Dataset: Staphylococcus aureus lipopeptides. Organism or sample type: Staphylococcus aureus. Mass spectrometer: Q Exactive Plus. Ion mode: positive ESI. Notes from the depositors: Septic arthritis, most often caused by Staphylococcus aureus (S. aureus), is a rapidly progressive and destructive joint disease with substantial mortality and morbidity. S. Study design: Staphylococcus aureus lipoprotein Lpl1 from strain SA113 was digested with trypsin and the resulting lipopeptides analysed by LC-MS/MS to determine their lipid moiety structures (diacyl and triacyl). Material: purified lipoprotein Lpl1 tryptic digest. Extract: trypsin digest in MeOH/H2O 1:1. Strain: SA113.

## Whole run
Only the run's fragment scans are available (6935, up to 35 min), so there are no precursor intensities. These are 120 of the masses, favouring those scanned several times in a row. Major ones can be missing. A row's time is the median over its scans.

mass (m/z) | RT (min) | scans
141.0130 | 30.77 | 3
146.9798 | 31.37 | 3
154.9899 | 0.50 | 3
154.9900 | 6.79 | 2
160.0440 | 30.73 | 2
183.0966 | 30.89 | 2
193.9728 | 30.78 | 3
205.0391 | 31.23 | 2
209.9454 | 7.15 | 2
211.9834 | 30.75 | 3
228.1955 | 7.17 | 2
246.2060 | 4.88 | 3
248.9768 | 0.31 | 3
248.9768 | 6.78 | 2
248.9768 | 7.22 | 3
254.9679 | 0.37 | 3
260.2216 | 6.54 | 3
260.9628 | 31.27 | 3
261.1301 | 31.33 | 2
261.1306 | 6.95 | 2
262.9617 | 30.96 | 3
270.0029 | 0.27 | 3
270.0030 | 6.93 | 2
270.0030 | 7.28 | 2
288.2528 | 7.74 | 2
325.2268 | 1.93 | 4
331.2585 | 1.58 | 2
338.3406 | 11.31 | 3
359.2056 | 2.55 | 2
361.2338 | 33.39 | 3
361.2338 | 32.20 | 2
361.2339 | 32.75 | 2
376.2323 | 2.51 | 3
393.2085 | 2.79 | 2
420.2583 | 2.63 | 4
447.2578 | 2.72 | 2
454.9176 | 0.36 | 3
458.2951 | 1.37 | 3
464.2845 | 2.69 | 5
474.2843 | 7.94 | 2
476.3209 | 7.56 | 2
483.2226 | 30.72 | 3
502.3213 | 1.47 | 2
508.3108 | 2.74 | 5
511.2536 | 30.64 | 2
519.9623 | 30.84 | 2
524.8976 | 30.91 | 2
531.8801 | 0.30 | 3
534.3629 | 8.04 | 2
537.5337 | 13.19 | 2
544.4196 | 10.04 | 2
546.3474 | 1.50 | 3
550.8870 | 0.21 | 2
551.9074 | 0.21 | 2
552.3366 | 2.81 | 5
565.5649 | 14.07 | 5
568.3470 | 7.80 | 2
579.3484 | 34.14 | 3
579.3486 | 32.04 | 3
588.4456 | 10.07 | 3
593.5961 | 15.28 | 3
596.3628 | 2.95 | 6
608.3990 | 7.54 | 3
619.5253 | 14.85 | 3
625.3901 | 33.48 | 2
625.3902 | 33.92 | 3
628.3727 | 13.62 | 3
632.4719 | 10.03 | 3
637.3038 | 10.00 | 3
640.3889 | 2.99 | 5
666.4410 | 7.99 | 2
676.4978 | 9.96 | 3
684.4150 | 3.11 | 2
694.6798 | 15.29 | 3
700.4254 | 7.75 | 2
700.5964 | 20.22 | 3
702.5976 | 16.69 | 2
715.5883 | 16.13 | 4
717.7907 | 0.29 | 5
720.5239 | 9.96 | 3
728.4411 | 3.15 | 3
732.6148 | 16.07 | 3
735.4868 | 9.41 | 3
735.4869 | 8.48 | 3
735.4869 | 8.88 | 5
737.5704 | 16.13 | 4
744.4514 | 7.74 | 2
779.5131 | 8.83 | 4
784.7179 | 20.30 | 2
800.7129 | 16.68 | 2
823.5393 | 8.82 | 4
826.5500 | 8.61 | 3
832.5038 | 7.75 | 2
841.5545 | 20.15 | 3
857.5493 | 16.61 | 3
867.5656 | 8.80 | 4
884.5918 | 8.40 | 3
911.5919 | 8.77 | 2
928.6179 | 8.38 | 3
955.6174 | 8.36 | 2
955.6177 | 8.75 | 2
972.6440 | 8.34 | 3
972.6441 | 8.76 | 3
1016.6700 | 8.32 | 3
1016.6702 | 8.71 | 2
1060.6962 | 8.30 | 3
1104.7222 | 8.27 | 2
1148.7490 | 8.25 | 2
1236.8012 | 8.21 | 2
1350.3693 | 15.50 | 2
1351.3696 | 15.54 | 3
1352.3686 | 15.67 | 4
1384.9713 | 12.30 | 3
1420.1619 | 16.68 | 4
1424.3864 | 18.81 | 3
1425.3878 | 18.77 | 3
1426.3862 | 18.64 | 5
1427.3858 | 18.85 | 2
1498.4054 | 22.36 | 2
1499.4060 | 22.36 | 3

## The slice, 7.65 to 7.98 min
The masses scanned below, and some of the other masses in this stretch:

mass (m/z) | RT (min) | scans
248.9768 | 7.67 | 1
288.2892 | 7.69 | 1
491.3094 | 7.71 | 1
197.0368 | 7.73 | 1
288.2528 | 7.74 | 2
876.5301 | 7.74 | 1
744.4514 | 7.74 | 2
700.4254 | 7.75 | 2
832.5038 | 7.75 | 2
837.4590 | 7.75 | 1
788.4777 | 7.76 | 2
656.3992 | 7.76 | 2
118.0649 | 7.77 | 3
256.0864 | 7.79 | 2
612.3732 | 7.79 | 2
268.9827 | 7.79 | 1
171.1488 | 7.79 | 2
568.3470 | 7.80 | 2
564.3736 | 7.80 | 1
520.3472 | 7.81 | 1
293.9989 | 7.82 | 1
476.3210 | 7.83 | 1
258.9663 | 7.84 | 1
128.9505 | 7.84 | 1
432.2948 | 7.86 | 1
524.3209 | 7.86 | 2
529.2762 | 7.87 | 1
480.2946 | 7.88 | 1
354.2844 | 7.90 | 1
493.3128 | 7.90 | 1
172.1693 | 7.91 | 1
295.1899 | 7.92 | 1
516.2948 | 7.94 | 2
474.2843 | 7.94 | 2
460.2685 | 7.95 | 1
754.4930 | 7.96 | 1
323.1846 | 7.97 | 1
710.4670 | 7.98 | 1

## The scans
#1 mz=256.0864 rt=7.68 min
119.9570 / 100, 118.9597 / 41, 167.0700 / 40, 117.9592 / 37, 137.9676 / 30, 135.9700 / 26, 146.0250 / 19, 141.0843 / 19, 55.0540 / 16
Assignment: By mass alone: 55.0540 C4H7+. Formula: undetermined. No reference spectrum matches.

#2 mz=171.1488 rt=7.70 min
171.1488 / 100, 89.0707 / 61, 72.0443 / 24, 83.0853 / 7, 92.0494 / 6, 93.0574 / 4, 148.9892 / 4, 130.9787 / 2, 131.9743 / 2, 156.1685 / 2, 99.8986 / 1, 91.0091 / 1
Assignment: Tentatively 3-Cyclohexyl-1,1-dimethylurea, CN(C)C(=O)NC1CCCCC1 or a related isomer (C9H18N2O, [M+H]+).
Candidates for C9H18N2O [M+H]+, with the chance of each:
- 0.33 3-Cyclohexyl-1,1-dimethylurea, CN(C)C(=O)NC1CCCCC1
- 0.67 none of these
Fragment ions:
- m/z 72.0443 C3H6NO+ loss of C6H13N
- m/z 83.0853 C6H11+ loss of C3H8N2O
- m/z 89.0707 C3H9N2O+ loss of C6H10
- m/z 92.0494 C6H6N+
- m/z 171.1488 C9H19N2O+ (precursor)

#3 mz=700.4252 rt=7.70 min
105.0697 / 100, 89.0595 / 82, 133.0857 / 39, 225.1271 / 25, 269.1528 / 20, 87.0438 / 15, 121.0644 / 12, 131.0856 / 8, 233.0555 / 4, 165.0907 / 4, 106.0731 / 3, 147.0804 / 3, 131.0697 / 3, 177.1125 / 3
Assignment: C36H62NO12+; most likely C36H58O12 as [M+NH4]+. No structure assigned.
Candidates for C36H58O12 [M+NH4]+, with the chance of each:
- 0.09 CC(c1ccccc1)c1ccc(OCCOCCOCCOCCOCCOCCOCCOCCOCCOCCOCCO)cc1 (in silico)
- 0.04 OCCOCCOCCOCCOCCOCCOCCOCCOCCOCCOCCOc1ccc(CCc2ccccc2)cc1 (in silico)
- 0.87 none of these
Fragment ions:
- m/z 87.0438 C4H7O2+
- m/z 89.0595 C4H9O2+
- m/z 105.0697 C8H9+
- m/z 121.0644 C8H9O+
- m/z 131.0856 C10H11+
- m/z 133.0857 C6H13O3+
- m/z 225.1271 C16H17O+
- m/z 269.1528 C18H21O2+

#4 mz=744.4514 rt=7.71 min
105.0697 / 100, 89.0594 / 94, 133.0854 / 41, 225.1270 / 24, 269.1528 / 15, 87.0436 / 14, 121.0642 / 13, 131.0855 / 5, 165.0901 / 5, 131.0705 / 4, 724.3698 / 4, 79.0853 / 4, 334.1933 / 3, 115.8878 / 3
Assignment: C38H66NO13+; most likely C38H62O13 as [M+NH4]+. No structure assigned.
Candidates for C38H62O13 [M+NH4]+, with the chance of each:
- 0.13 CC(c1ccccc1)c1ccc(OCCOCCOCCOCCOCCOCCOCCOCCOCCOCCOCCOCCO)cc1 (in silico)
- 0.04 OCCOCCOCCOCCOCCOCCOCCOCCOCCOCCOCCOCCOc1ccc(CCc2ccccc2)cc1 (in silico)
- 0.83 none of these
Fragment ions:
- m/z 87.0436 C4H7O2+
- m/z 89.0594 C4H9O2+
- m/z 105.0697 C8H9+
- m/z 121.0642 C8H9O+
- m/z 131.0855 C10H11+
- m/z 133.0854 C6H13O3+
- m/z 165.0901 C10H13O2+
- m/z 225.1270 C16H17O+
- m/z 269.1528 C18H21O2+

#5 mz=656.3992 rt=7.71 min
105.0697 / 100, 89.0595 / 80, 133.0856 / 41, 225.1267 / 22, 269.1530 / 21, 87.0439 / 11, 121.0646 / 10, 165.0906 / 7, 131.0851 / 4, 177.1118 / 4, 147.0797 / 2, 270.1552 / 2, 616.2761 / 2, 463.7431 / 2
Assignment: C34H58NO11+; most likely C34H54O11 as [M+NH4]+. No structure assigned.
Candidates for C34H54O11 [M+NH4]+, with the chance of each:
- 0.08 CC(c1ccccc1)c1ccc(OCCOCCOCCOCCOCCOCCOCCOCCOCCOCCO)cc1 (in silico)
- 0.03 CC(c1ccccc1)c1ccccc1OCCOCCOCCOCCOCCOCCOCCOCCOCCOCCO (in silico)
- 0.89 none of these
Fragment ions:
- m/z 87.0439 C4H7O2+
- m/z 89.0595 C4H9O2+
- m/z 105.0697 C8H9+
- m/z 121.0646 C8H9O+
- m/z 133.0856 C6H13O3+
- m/z 165.0906 C10H13O2+
- m/z 225.1267 C16H17O+
- m/z 269.1530 C18H21O2+

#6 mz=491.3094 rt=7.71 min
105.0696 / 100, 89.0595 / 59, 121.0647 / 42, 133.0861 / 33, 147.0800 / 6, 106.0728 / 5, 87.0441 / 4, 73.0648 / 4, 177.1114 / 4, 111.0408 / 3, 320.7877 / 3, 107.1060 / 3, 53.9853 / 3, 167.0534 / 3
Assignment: By mass alone: 121.0647 C8H9O+, 105.0696 C8H9+, 89.0595 C4H9O2+. Formula: undetermined. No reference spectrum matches.

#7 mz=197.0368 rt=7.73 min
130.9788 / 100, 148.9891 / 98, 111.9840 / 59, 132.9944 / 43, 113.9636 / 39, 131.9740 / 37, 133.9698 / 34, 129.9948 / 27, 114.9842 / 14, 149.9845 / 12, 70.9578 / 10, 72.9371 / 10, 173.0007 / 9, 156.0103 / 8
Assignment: Formula: undetermined. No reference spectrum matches.

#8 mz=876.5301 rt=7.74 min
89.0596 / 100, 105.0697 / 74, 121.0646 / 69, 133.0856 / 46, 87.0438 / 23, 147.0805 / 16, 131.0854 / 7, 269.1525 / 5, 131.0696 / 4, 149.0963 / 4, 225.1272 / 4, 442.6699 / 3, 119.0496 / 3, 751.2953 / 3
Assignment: C44H78NO16+; most likely C44H74O16 as [M+NH4]+. No structure assigned.
Fragment ions:
- m/z 87.0438 C4H7O2+
- m/z 89.0596 C4H9O2+
- m/z 105.0697 C8H9+
- m/z 121.0646 C8H9O+
- m/z 131.0696 C6H11O3+
- m/z 131.0854 C10H11+
- m/z 133.0856 C6H13O3+
- m/z 147.0805 C10H11O+
- m/z 149.0963 C10H13O+
- m/z 269.1525 C18H21O2+

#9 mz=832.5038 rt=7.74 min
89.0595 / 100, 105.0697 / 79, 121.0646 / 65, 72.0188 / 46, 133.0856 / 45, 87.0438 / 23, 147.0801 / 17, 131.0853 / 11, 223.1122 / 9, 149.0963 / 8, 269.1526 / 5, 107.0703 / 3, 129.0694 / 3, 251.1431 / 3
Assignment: C42H74NO15+; most likely C42H70O15 as [M+NH4]+. No structure assigned.
Fragment ions:
- m/z 87.0438 C4H7O2+
- m/z 89.0595 C4H9O2+
- m/z 105.0697 C8H9+
- m/z 121.0646 C8H9O+
- m/z 131.0853 C10H11+
- m/z 133.0856 C6H13O3+
- m/z 147.0801 C10H11O+
- m/z 149.0963 C10H13O+
- m/z 269.1526 C18H21O2+

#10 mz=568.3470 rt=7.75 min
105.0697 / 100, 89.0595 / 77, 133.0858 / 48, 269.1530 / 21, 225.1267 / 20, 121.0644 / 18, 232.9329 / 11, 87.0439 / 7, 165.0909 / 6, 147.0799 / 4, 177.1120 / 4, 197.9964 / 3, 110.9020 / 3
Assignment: C30H50NO9+; most likely C30H46O9 as [M+NH4]+. No structure assigned.
Candidates for C30H46O9 [M+NH4]+, with the chance of each:
- 0.10 CC(c1ccccc1)c1ccc(OCCOCCOCCOCCOCCOCCOCCOCCO)cc1 (in silico)
- 0.90 none of these
Fragment ions:
- m/z 87.0439 C4H7O2+
- m/z 89.0595 C4H9O2+
- m/z 105.0697 C8H9+
- m/z 121.0644 C8H9O+
- m/z 133.0858 C6H13O3+
- m/z 147.0799 C10H11O+
- m/z 165.0909 C10H13O2+
- m/z 225.1267 C16H17O+
- m/z 269.1530 C18H21O2+

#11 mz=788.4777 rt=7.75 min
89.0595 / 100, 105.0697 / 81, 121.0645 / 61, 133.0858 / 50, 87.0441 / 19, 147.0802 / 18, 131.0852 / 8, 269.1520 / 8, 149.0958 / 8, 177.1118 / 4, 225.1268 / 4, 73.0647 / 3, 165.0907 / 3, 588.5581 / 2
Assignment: C40H70NO14+; most likely C40H66O14 as [M+NH4]+. No structure assigned.
Fragment ions:
- m/z 87.0441 C4H7O2+
- m/z 89.0595 C4H9O2+
- m/z 105.0697 C8H9+
- m/z 121.0645 C8H9O+
- m/z 131.0852 C10H11+
- m/z 133.0858 C6H13O3+
- m/z 147.0802 C10H11O+
- m/z 149.0958 C10H13O+
- m/z 177.1118 C8H17O4+
- m/z 225.1268 C16H17O+
- m/z 269.1520 C18H21O2+

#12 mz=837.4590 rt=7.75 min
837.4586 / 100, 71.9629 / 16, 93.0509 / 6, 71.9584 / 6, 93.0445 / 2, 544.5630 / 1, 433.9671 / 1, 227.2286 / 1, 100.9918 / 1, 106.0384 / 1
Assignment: Elutes with scan 9, and the two masses fit one molecule, C42H70O15, as [M+NH4]+ there and [M+Na]+ here. The ion is then C42H70NaO15+.

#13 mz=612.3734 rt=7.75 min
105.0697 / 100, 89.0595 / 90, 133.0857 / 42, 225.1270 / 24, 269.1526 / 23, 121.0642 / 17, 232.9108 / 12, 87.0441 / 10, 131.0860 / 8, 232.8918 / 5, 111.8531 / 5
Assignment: C32H54NO10+; most likely C32H50O10 as [M+NH4]+. No structure assigned.
Candidates for C32H50O10 [M+NH4]+, with the chance of each:
- 0.09 CC(c1ccccc1)c1ccc(OCCOCCOCCOCCOCCOCCOCCOCCOCCO)cc1 (in silico)
- 0.03 OCCOCCOCCOCCOCCOCCOCCOCCOCCOc1ccccc1CCc1ccccc1 (in silico)
- 0.88 none of these
Fragment ions:
- m/z 87.0441 C4H7O2+
- m/z 89.0595 C4H9O2+
- m/z 105.0697 C8H9+
- m/z 121.0642 C8H9O+
- m/z 131.0860 C10H11+
- m/z 133.0857 C6H13O3+
- m/z 225.1270 C16H17O+
- m/z 269.1526 C18H21O2+

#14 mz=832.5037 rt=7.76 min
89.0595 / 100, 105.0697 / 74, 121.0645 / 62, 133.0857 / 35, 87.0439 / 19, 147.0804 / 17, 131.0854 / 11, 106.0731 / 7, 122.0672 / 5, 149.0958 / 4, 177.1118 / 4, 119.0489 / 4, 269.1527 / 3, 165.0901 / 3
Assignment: C42H74NO15+; most likely C42H70O15 as [M+NH4]+. No structure assigned.
Fragment ions:
- m/z 87.0439 C4H7O2+
- m/z 89.0595 C4H9O2+
- m/z 105.0697 C8H9+
- m/z 121.0645 C8H9O+
- m/z 131.0854 C10H11+
- m/z 133.0857 C6H13O3+
- m/z 147.0804 C10H11O+
- m/z 149.0958 C10H13O+

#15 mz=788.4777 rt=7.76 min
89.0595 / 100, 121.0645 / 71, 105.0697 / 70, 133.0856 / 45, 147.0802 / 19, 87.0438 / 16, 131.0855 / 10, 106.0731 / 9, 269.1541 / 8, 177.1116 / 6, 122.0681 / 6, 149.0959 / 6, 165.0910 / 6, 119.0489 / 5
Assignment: C40H70NO14+; most likely C40H66O14 as [M+NH4]+. No structure assigned.
Fragment ions:
- m/z 87.0438 C4H7O2+
- m/z 89.0595 C4H9O2+
- m/z 105.0697 C8H9+
- m/z 119.0489 C8H7O+
- m/z 121.0645 C8H9O+
- m/z 131.0855 C10H11+
- m/z 133.0856 C6H13O3+
- m/z 147.0802 C10H11O+
- m/z 149.0959 C10H13O+
- m/z 165.0910 C10H13O2+
- m/z 177.1116 C8H17O4+

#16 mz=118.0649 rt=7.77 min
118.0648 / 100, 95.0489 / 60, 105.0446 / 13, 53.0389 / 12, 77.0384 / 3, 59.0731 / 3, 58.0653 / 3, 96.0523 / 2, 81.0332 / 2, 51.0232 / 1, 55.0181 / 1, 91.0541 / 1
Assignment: Best ion formula, uncertain: C8H8N+.

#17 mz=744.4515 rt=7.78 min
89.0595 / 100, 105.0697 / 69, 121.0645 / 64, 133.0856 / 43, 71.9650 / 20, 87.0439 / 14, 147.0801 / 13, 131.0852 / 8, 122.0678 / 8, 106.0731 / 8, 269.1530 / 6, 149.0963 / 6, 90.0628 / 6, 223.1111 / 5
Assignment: C38H66NO13+; most likely C38H62O13 as [M+NH4]+. No structure assigned.
Fragment ions:
- m/z 87.0439 C4H7O2+
- m/z 89.0595 C4H9O2+
- m/z 105.0697 C8H9+
- m/z 121.0645 C8H9O+
- m/z 131.0852 C10H11+
- m/z 133.0856 C6H13O3+
- m/z 147.0801 C10H11O+
- m/z 149.0963 C10H13O+
- m/z 223.1111 C16H15O+
- m/z 269.1530 C18H21O2+

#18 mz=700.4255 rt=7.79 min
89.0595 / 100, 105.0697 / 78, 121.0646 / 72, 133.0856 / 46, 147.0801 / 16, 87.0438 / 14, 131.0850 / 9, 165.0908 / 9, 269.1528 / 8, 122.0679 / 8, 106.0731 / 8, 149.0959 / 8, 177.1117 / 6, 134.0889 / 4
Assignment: C36H62NO12+; most likely C36H58O12 as [M+NH4]+. No structure assigned.
Fragment ions:
- m/z 87.0438 C4H7O2+
- m/z 89.0595 C4H9O2+
- m/z 105.0697 C8H9+
- m/z 121.0646 C8H9O+
- m/z 131.0850 C10H11+
- m/z 133.0856 C6H13O3+
- m/z 147.0801 C10H11O+
- m/z 149.0959 C10H13O+
- m/z 165.0908 C10H13O2+
- m/z 177.1117 C8H17O4+
- m/z 269.1528 C18H21O2+

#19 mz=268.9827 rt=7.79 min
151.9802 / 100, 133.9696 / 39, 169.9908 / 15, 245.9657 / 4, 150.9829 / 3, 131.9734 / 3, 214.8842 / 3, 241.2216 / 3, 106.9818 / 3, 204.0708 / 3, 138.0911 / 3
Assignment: Likely inorganic or metal-containing ion.

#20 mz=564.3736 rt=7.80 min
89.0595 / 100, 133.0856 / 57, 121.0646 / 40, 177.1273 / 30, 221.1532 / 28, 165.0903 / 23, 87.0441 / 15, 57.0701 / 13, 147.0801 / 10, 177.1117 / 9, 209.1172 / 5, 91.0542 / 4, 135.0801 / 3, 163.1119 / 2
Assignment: C28H54NO10+; most likely C28H50O10 as [M+NH4]+. No structure assigned.
Candidates for C28H50O10 [M+NH4]+, with the chance of each:
- 0.14 CC(C)(C)c1ccc(OCCOCCOCCOCCOCCOCCOCCOCCOCCO)cc1 (in silico)
- 0.86 none of these
Fragment ions:
- m/z 57.0701 C4H9+
- m/z 87.0441 C4H7O2+
- m/z 89.0595 C4H9O2+
- m/z 121.0646 C8H9O+
- m/z 133.0856 C6H13O3+
- m/z 147.0801 C10H11O+
- m/z 165.0903 C10H13O2+
- m/z 177.1117 C8H17O4+
- m/z 177.1273 C12H17O+
- m/z 209.1172 C12H17O3+
- m/z 221.1532 C14H21O2+

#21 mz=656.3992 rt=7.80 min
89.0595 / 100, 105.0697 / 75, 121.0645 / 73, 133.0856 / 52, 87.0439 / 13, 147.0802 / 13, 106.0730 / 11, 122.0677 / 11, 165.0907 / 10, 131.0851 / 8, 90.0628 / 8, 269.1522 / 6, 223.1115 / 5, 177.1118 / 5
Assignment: C34H58NO11+; most likely C34H54O11 as [M+NH4]+. No structure assigned.
Candidates for C34H54O11 [M+NH4]+, with the chance of each:
- 0.08 CC(c1ccccc1)c1ccc(OCCOCCOCCOCCOCCOCCOCCOCCOCCOCCO)cc1 (in silico)
- 0.03 CC(c1ccccc1)c1ccccc1OCCOCCOCCOCCOCCOCCOCCOCCOCCOCCO (in silico)
- 0.89 none of these
Fragment ions:
- m/z 87.0439 C4H7O2+
- m/z 89.0595 C4H9O2+
- m/z 105.0697 C8H9+
- m/z 121.0645 C8H9O+
- m/z 131.0851 C10H11+
- m/z 133.0856 C6H13O3+
- m/z 147.0802 C10H11O+
- m/z 165.0907 C10H13O2+
- m/z 177.1118 C8H17O4+
- m/z 223.1115 C16H15O+
- m/z 269.1522 C18H21O2+

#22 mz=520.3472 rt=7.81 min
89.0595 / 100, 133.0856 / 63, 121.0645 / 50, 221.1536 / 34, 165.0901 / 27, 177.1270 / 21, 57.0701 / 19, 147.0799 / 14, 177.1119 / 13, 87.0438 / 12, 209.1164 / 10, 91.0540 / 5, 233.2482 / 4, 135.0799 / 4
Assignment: C26H50NO9+; most likely C26H46O9 as [M+NH4]+. No structure assigned.
Fragment ions:
- m/z 57.0701 C4H9+
- m/z 87.0438 C4H7O2+
- m/z 89.0595 C4H9O2+
- m/z 91.0540 C7H7+
- m/z 121.0645 C8H9O+
- m/z 133.0856 C6H13O3+
- m/z 147.0799 C10H11O+
- m/z 165.0901 C10H13O2+
- m/z 177.1119 C8H17O4+
- m/z 177.1270 C12H17O+
- m/z 209.1164 C12H17O3+
- m/z 221.1536 C14H21O2+

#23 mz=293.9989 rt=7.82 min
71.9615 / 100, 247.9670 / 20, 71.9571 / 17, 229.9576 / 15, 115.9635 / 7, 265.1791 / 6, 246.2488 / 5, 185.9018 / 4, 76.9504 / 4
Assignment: Likely inorganic or metal-containing ion.

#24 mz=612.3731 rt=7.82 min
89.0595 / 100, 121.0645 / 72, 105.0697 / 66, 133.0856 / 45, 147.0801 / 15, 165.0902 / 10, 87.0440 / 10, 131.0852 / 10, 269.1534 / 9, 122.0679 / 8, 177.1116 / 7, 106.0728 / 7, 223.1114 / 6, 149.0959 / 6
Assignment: C32H54NO10+; most likely C32H50O10 as [M+NH4]+. No structure assigned.
Candidates for C32H50O10 [M+NH4]+, with the chance of each:
- 0.09 CC(c1ccccc1)c1ccc(OCCOCCOCCOCCOCCOCCOCCOCCOCCO)cc1 (in silico)
- 0.03 OCCOCCOCCOCCOCCOCCOCCOCCOCCOc1ccccc1CCc1ccccc1 (in silico)
- 0.88 none of these
Fragment ions:
- m/z 87.0440 C4H7O2+
- m/z 89.0595 C4H9O2+
- m/z 105.0697 C8H9+
- m/z 121.0645 C8H9O+
- m/z 131.0852 C10H11+
- m/z 133.0856 C6H13O3+
- m/z 147.0801 C10H11O+
- m/z 149.0959 C10H13O+
- m/z 165.0902 C10H13O2+
- m/z 177.1116 C8H17O4+
- m/z 223.1114 C16H15O+
- m/z 269.1534 C18H21O2+

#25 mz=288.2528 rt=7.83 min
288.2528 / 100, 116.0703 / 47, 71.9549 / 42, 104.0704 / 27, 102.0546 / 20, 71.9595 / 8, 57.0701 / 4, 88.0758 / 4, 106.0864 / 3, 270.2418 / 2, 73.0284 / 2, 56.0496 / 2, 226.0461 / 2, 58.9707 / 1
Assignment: C16H34NO3+; most likely C16H33NO3 as [M+H]+. No structure assigned.
Fragment ions:
- m/z 56.0496 C3H6N+
- m/z 57.0701 C4H9+
- m/z 73.0284 C3H5O2+
- m/z 88.0758 C4H10NO+
- m/z 102.0546 C4H8NO2+
- m/z 104.0704 C4H10NO2+
- m/z 106.0864 C4H12NO2+
- m/z 116.0703 C5H10NO2+
- m/z 270.2418 C16H32NO2+ loss of H2O
- m/z 288.2528 C16H34NO3+ (precursor)

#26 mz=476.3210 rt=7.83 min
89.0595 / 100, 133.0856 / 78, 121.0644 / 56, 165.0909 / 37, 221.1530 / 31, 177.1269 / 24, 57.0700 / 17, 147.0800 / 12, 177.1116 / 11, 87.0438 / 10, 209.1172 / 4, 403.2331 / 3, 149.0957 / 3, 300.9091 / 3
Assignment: C24H46NO8+; most likely C24H42O8 as [M+NH4]+. No structure assigned.
Candidates for C24H42O8 [M+NH4]+, with the chance of each:
- 0.12 CC(C)(C)c1ccc(OCCOCCOCCOCCOCCOCCOCCO)cc1 (in silico)
- 0.03 CCC(C)c1ccc(OCCOCCOCCOCCOCCOCCOCCO)cc1 (in silico)
- 0.85 none of these
Fragment ions:
- m/z 57.0700 C4H9+
- m/z 87.0438 C4H7O2+
- m/z 89.0595 C4H9O2+
- m/z 121.0644 C8H9O+
- m/z 133.0856 C6H13O3+
- m/z 147.0800 C10H11O+
- m/z 165.0909 C10H13O2+
- m/z 177.1116 C8H17O4+
- m/z 177.1269 C12H17O+
- m/z 221.1530 C14H21O2+

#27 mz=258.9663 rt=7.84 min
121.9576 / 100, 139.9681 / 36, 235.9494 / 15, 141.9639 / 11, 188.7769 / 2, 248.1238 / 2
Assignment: Likely inorganic or metal-containing ion.

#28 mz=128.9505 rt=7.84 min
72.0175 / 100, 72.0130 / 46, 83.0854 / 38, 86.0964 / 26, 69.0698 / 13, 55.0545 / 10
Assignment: Formula: undetermined. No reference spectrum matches.

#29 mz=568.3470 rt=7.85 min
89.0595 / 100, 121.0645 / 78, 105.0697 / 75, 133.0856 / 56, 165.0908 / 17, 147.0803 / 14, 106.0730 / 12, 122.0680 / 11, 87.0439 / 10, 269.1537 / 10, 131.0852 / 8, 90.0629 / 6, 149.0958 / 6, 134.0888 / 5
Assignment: C30H50NO9+; most likely C30H46O9 as [M+NH4]+. No structure assigned.
Candidates for C30H46O9 [M+NH4]+, with the chance of each:
- 0.10 CC(c1ccccc1)c1ccc(OCCOCCOCCOCCOCCOCCOCCOCCO)cc1 (in silico)
- 0.90 none of these
Fragment ions:
- m/z 87.0439 C4H7O2+
- m/z 89.0595 C4H9O2+
- m/z 105.0697 C8H9+
- m/z 121.0645 C8H9O+
- m/z 131.0852 C10H11+
- m/z 133.0856 C6H13O3+
- m/z 147.0803 C10H11O+
- m/z 149.0958 C10H13O+
- m/z 165.0908 C10H13O2+

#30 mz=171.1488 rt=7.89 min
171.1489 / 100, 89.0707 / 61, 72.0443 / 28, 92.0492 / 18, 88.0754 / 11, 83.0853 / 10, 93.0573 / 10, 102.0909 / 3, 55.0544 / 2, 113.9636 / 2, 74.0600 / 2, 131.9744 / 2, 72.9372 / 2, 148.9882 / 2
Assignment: C9H19N2O+; most likely C9H18N2O as [M+H]+. No structure assigned.
Candidates for C9H18N2O [M+H]+, with the chance of each:
- 0.35 3-Cyclohexyl-1,1-dimethylurea, CN(C)C(=O)NC1CCCCC1
- 0.65 none of these
Fragment ions:
- m/z 72.0443 C3H6NO+ loss of C6H13N
- m/z 83.0853 C6H11+ loss of C3H8N2O
- m/z 88.0754 C4H10NO+ loss of C5H9N
- m/z 89.0707 C3H9N2O+ loss of C6H10
- m/z 92.0492 C6H6N+
- m/z 93.0573 C6H7N+•
- m/z 102.0909 C5H12NO+ loss of C4H7N
- m/z 171.1489 C9H19N2O+ (precursor)

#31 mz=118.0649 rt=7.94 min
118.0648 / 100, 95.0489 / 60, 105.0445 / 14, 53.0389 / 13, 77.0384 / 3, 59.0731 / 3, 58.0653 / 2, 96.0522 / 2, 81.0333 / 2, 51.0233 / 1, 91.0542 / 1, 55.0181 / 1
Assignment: Best ion formula, uncertain: C8H8N+.

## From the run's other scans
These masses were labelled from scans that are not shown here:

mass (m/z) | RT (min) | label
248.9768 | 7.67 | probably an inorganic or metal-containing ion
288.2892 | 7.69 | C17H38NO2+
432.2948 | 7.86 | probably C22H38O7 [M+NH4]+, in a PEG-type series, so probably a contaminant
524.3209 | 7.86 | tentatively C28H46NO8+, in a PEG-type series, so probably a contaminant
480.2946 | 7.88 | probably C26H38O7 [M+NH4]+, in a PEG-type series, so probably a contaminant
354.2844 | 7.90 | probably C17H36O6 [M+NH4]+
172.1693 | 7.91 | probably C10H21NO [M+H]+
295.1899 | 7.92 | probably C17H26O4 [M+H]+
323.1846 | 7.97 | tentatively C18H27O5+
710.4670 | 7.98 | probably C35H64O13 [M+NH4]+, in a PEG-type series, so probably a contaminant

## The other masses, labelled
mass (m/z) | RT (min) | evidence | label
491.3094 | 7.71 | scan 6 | not assigned
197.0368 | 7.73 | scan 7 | not assigned
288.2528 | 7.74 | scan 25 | probably C16H33NO3 [M+H]+
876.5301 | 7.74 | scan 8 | probably C44H74O16 [M+NH4]+, in a PEG-type series, so probably a contaminant
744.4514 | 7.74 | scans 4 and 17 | probably C38H62O13 [M+NH4]+, in a PEG-type series, so probably a contaminant
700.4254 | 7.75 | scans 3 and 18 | probably C36H58O12 [M+NH4]+, in a PEG-type series, so probably a contaminant
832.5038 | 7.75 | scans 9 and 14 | probably C42H70O15 [M+NH4]+, in a PEG-type series, so probably a contaminant
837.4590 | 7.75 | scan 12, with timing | probably [M+Na]+ of the molecule that gives 832.5038 (C42H70O15), in a PEG-type series, so probably a contaminant
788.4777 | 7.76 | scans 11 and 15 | probably C40H66O14 [M+NH4]+, in a PEG-type series, so probably a contaminant
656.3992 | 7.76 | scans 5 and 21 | probably C34H54O11 [M+NH4]+, in a PEG-type series, so probably a contaminant
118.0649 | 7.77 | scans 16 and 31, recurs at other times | tentatively C8H8N+ (perhaps background, or a peak's tail)
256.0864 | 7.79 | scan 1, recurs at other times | not assigned (perhaps background, or a peak's tail)
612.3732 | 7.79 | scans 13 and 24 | probably C32H50O10 [M+NH4]+, in a PEG-type series, so probably a contaminant
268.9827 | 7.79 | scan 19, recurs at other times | probably an inorganic or metal-containing ion (perhaps background, or a peak's tail)
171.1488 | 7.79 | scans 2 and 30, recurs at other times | tentatively 3-Cyclohexyl-1,1-dimethylurea or an isomer, C9H18N2O [M+H]+ (perhaps background, or a peak's tail)
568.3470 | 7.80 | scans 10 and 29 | probably C30H46O9 [M+NH4]+, in a PEG-type series, so probably a contaminant
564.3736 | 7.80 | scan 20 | probably C28H50O10 [M+NH4]+, in a PEG-type series, so probably a contaminant
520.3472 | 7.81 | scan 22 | probably C26H46O9 [M+NH4]+, in a PEG-type series, so probably a contaminant
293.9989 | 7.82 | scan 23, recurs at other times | probably an inorganic or metal-containing ion (perhaps background, or a peak's tail)
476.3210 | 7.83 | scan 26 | probably C24H42O8 [M+NH4]+, in a PEG-type series, so probably a contaminant
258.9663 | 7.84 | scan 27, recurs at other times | probably an inorganic or metal-containing ion (perhaps background, or a peak's tail)
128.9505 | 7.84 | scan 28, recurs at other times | not assigned (perhaps background, or a peak's tail)
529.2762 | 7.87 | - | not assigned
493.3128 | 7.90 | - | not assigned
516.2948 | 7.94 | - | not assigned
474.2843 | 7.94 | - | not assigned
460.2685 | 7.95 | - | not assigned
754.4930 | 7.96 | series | probably an ethoxylated polymer, in a series 44.026 Da apart in neutral mass

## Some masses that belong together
- At 7.75 min, 2 masses probably come from one molecule, C42H70O15, in a PEG-type series, so probably a contaminant: 832.5038 [M+NH4]+ and 837.4590 [M+Na]+.